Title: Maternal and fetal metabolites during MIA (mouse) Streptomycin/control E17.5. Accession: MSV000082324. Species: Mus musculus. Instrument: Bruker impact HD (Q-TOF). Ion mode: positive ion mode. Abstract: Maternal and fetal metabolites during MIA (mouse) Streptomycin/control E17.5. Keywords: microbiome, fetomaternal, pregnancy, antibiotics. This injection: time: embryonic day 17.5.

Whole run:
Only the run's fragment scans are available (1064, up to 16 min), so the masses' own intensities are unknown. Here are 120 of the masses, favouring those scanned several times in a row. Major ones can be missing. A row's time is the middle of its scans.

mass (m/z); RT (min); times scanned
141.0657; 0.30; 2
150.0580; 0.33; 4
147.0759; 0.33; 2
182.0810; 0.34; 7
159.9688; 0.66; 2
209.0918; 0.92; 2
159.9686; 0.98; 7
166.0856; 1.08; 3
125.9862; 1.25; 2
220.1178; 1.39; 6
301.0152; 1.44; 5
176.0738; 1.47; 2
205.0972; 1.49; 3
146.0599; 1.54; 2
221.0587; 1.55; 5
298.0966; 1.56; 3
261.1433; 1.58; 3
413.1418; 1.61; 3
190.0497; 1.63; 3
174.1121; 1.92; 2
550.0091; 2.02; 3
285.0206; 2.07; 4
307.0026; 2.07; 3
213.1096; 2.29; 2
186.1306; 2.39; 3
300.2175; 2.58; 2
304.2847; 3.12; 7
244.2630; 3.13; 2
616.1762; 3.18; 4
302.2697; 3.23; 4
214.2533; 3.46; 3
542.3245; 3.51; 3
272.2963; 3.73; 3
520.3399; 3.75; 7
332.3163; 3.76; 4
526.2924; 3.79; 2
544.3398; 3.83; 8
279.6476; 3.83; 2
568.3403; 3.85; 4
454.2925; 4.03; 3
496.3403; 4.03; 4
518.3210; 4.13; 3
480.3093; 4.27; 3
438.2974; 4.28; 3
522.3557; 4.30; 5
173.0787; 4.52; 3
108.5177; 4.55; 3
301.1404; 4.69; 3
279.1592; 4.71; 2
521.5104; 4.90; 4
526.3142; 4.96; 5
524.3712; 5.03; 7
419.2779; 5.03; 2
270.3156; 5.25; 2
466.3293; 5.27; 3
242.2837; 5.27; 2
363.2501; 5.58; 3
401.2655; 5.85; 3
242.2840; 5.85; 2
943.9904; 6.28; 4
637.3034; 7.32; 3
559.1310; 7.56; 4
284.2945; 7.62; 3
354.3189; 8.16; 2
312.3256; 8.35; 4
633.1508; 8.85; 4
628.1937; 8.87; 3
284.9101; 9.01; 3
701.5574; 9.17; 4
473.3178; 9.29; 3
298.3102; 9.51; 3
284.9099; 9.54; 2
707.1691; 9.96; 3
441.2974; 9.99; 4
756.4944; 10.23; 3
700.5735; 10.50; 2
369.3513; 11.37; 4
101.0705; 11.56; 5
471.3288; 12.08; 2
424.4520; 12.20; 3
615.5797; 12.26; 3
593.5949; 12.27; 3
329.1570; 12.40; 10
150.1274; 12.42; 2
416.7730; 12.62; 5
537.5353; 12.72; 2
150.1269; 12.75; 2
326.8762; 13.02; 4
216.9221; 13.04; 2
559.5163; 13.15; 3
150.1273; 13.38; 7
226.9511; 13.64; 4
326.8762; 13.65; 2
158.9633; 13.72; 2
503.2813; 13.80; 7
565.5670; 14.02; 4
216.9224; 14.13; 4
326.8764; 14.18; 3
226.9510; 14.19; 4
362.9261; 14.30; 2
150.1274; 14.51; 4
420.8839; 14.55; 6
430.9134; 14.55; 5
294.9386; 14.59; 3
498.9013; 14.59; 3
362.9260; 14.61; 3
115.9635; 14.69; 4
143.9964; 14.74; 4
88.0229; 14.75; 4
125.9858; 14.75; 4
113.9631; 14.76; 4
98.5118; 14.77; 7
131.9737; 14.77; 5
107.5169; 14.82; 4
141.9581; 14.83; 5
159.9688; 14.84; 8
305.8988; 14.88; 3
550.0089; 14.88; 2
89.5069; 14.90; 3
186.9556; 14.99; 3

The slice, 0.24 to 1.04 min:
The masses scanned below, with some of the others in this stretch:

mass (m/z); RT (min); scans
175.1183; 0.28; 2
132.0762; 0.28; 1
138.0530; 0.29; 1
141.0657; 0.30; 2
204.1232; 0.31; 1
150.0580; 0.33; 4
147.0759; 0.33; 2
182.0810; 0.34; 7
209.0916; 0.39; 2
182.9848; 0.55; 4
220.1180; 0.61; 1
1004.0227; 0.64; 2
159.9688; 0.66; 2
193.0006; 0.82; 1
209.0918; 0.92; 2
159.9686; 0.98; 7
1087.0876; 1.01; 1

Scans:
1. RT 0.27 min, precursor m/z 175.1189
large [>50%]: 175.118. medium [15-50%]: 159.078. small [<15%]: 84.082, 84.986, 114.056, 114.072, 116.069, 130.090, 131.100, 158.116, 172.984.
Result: Best ion formula, uncertain: C6H15N4O2+. This spectrum alone may not be enough to confirm it.

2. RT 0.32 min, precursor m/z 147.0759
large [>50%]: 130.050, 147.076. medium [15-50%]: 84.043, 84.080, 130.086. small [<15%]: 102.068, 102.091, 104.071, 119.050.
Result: [M+H]+ of C5H10N2O3, probably Glutamine, NC(=O)CCC(N)C(=O)O. Likely class: Carboxylic acids and derivatives.
Annotated peaks:
- 84.043 C4H6NO+ (loss of CH5NO2)
- 104.071 C4H10NO2+ (loss of HNCO)
- 130.050 C5H8NO3+ (loss of NH3)
- 147.076 C5H11N2O3+ (precursor)
Structure candidates for C5H10N2O3 [M+H]+, most likely first:
- Glutamine, NC(=O)CCC(N)C(=O)O 0.79
- something else 0.21

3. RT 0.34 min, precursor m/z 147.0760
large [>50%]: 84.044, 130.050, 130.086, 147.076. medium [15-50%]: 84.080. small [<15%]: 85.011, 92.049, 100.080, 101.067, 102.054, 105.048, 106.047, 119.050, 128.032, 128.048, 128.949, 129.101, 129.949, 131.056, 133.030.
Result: [M+H]+ of C5H10N2O3, probably Glutamine, NC(=O)CCC(N)C(=O)O. Likely class: Carboxylic acids and derivatives. A better scan would help confirm this.
Annotated peaks:
- 84.044 C4H6NO+ (loss of CH5NO2)
- 130.050 C5H8NO3+ (loss of NH3)
- 147.076 C5H11N2O3+ (precursor)
Structure candidates for C5H10N2O3 [M+H]+, most likely first:
- Glutamine, NC(=O)CCC(N)C(=O)O 0.75
- something else 0.25

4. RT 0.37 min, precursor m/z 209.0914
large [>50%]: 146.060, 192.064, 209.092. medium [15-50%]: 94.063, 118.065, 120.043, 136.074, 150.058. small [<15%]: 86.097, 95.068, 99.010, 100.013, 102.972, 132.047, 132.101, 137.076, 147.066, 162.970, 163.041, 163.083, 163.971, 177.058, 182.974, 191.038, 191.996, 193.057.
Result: The ion is C10H13N2O3+. A better scan would help confirm this.

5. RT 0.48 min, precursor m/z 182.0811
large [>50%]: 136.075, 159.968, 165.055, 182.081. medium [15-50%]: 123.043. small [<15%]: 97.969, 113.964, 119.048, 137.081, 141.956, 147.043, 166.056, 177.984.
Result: Neutral losses: NH3 to 165.055, CH2O2 to 136.075. No confident formula. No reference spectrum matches.

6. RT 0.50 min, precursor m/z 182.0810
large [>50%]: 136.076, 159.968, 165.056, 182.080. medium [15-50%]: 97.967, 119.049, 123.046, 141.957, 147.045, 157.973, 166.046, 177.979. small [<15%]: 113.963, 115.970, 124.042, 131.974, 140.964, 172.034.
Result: Best structure, with high confidence: Tyrosine, NC(Cc1ccc(O)cc1)C(=O)O (C9H11NO3, [M+H]+).

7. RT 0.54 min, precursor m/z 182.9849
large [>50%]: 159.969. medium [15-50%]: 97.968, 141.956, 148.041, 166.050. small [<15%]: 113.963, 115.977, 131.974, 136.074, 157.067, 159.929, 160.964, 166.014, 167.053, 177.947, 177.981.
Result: Reads as inorganic or metal-containing ion.

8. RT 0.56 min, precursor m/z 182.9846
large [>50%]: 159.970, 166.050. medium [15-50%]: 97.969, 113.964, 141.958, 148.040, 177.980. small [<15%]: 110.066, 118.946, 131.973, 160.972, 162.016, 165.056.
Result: Reads as inorganic or metal-containing ion.

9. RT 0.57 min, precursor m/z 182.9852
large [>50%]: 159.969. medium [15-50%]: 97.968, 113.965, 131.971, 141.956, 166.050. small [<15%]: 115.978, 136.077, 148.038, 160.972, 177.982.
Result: Reads as inorganic or metal-containing ion.

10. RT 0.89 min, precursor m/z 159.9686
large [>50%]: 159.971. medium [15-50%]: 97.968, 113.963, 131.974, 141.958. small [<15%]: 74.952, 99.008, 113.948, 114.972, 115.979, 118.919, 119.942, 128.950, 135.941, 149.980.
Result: Reads as inorganic or metal-containing ion.

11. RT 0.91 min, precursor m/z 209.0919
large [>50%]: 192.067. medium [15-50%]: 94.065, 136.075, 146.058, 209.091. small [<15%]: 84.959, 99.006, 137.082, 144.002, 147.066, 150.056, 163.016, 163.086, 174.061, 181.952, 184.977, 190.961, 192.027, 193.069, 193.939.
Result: Ion C10H13N2O3+, likely [M+H]+ of C10H12N2O3; structure open. A better scan would help confirm this.
Annotated peaks:
- 94.065 C6H8N+
- 136.075 C8H10NO+ (loss of C2H3NO2)
- 150.056 C8H8NO2+ (loss of C2H5NO)
- 163.086 C9H11N2O+ (loss of CH2O2)
- 192.067 C10H10NO3+ (loss of NH3)
- 209.091 C10H13N2O3+ (precursor)
Structure candidates for C10H12N2O3 [M+H]+, most likely first:
- Kynurenine, Nc1ccccc1C(=O)CC(N)C(=O)O 0.32
- something else 0.68

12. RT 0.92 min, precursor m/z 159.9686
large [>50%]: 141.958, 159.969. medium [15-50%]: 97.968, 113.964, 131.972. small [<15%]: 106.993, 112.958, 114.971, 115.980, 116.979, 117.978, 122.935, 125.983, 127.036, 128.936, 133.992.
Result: Reads as inorganic or metal-containing ion.

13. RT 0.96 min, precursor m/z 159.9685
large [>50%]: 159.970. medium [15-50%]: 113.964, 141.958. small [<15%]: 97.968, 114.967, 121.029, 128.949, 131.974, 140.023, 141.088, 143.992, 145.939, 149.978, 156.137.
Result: Reads as inorganic or metal-containing ion.

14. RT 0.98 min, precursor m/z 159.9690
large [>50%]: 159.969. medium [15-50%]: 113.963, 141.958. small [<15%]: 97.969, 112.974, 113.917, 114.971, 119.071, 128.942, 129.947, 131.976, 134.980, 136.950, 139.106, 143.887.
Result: Reads as inorganic or metal-containing ion.

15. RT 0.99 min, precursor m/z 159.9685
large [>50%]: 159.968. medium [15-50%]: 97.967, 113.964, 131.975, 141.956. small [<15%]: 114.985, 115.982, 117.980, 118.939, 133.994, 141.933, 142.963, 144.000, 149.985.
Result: Reads as inorganic or metal-containing ion.

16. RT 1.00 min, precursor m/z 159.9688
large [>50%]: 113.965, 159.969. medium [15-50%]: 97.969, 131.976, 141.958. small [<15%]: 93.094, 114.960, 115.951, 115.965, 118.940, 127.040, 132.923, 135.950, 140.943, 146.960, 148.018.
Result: Reads as inorganic or metal-containing ion.

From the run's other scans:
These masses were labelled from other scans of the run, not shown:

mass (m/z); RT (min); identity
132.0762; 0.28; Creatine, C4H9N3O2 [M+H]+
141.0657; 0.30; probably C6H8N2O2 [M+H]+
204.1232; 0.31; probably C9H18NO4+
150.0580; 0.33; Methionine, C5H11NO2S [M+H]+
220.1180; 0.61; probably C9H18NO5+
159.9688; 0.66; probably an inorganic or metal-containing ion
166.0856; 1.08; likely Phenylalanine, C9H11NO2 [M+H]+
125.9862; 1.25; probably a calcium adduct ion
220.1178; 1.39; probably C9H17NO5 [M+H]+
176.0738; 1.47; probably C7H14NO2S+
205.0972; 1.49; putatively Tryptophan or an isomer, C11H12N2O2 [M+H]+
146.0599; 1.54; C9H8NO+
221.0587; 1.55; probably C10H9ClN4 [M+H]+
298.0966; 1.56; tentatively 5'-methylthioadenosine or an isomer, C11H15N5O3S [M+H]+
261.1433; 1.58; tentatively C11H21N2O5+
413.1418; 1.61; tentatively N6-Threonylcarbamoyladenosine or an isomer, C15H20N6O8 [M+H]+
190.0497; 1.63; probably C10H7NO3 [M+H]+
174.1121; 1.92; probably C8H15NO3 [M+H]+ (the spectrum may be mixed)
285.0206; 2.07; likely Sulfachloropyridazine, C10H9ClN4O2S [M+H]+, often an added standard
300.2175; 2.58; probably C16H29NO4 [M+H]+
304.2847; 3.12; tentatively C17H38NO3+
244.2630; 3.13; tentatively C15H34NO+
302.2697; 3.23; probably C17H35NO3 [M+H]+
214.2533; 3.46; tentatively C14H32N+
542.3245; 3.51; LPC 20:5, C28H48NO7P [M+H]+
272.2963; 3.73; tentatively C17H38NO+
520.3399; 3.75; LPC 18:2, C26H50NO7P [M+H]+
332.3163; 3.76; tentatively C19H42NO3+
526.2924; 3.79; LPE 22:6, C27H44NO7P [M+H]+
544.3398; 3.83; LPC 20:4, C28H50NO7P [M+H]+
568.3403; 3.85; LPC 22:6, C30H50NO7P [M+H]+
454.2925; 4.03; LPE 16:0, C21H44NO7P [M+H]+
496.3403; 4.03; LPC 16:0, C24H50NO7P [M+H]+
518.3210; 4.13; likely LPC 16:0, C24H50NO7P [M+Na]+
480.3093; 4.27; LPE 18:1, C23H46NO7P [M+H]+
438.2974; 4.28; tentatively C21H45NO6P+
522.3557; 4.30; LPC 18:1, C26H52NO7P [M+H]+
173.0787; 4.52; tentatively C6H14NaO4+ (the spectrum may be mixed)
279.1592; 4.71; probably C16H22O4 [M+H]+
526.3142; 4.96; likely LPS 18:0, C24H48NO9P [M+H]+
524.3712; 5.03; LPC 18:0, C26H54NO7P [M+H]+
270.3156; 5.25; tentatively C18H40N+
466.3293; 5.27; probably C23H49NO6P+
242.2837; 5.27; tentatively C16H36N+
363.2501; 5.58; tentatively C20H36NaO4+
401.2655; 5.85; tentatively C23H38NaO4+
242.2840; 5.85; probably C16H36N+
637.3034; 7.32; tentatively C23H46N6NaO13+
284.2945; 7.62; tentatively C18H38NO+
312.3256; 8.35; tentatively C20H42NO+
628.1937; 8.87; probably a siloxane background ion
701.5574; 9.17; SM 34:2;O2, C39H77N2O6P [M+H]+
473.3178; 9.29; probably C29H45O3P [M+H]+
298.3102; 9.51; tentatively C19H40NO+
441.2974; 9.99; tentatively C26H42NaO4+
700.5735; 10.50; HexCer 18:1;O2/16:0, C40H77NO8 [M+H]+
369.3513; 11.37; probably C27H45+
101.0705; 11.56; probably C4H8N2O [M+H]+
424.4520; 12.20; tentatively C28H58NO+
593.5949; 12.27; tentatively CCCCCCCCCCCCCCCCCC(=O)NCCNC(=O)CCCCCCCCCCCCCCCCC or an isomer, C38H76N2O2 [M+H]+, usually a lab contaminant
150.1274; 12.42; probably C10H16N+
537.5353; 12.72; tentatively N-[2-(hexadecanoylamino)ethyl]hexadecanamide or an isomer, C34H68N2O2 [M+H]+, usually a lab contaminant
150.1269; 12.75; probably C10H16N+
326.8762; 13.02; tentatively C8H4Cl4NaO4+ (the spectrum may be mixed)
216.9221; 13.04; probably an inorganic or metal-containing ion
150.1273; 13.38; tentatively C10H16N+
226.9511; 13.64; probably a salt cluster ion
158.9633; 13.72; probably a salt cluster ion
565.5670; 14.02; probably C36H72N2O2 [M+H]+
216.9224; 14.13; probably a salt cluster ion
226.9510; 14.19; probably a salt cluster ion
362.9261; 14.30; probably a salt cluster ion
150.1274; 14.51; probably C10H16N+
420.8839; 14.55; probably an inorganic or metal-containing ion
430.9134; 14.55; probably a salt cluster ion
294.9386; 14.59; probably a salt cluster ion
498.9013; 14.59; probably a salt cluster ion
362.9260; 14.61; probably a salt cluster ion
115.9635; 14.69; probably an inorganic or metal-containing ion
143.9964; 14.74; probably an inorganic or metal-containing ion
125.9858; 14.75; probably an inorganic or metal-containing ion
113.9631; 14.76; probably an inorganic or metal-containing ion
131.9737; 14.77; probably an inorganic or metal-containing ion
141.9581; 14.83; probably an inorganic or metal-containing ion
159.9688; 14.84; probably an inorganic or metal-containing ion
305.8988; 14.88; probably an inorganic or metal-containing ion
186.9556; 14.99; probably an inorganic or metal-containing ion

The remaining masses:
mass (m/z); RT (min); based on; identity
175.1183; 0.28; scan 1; tentatively C6H15N4O2+
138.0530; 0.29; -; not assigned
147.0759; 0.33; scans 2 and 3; likely Glutamine, C5H10N2O3 [M+H]+
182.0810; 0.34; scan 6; likely Tyrosine, C9H11NO3 [M+H]+
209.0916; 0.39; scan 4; probably C10H13N2O3+
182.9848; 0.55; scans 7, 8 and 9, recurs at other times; probably an inorganic or metal-containing ion (perhaps background, or a peak's tail)
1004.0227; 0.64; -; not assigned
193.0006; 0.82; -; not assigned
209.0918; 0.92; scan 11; probably C10H12N2O3 [M+H]+
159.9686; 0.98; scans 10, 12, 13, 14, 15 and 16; probably an inorganic or metal-containing ion
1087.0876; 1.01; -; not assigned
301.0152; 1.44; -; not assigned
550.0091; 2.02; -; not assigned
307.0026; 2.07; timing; probably [M+Na]+ of the molecule that gives 285.0206 (likely Sulfachloropyridazine), often an added standard
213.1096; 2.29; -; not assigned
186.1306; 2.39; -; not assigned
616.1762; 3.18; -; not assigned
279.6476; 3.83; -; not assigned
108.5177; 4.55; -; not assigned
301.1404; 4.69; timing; probably [M+Na]+ of the molecule that gives 279.1592 (C16H22O4)
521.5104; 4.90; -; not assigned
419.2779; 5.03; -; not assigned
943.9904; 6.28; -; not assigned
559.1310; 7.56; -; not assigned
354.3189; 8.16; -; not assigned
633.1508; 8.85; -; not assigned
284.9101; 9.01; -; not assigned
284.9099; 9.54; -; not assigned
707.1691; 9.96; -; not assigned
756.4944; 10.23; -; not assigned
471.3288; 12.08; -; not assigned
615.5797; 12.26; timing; probably [M+Na]+ of the molecule that gives 593.5949 (C38H76N2O2), usually a lab contaminant
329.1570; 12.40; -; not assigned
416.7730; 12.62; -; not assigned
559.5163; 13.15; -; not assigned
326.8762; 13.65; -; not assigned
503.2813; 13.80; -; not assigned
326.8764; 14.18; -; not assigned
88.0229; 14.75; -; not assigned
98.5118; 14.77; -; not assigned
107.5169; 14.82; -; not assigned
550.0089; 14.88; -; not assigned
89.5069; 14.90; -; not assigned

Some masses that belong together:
- At 2.07 min, 2 masses probably come from one molecule, likely Sulfachloropyridazine (C10H9ClN4O2S), often an added standard: 285.0206 [M+H]+ and 307.0026 [M+Na]+.
- At 4.71 min, 2 masses probably come from one molecule, C16H22O4: 279.1592 [M+H]+ and 301.1404 [M+Na]+.
- At 12.27 min, 2 masses probably come from one molecule, tentatively CCCCCCCCCCCCCCCCCC(=O)NCCNC(=O)CCCCCCCCCCCCCCCCC or an isomer (C38H76N2O2), usually a lab contaminant: 593.5949 [M+H]+ and 615.5797 [M+Na]+.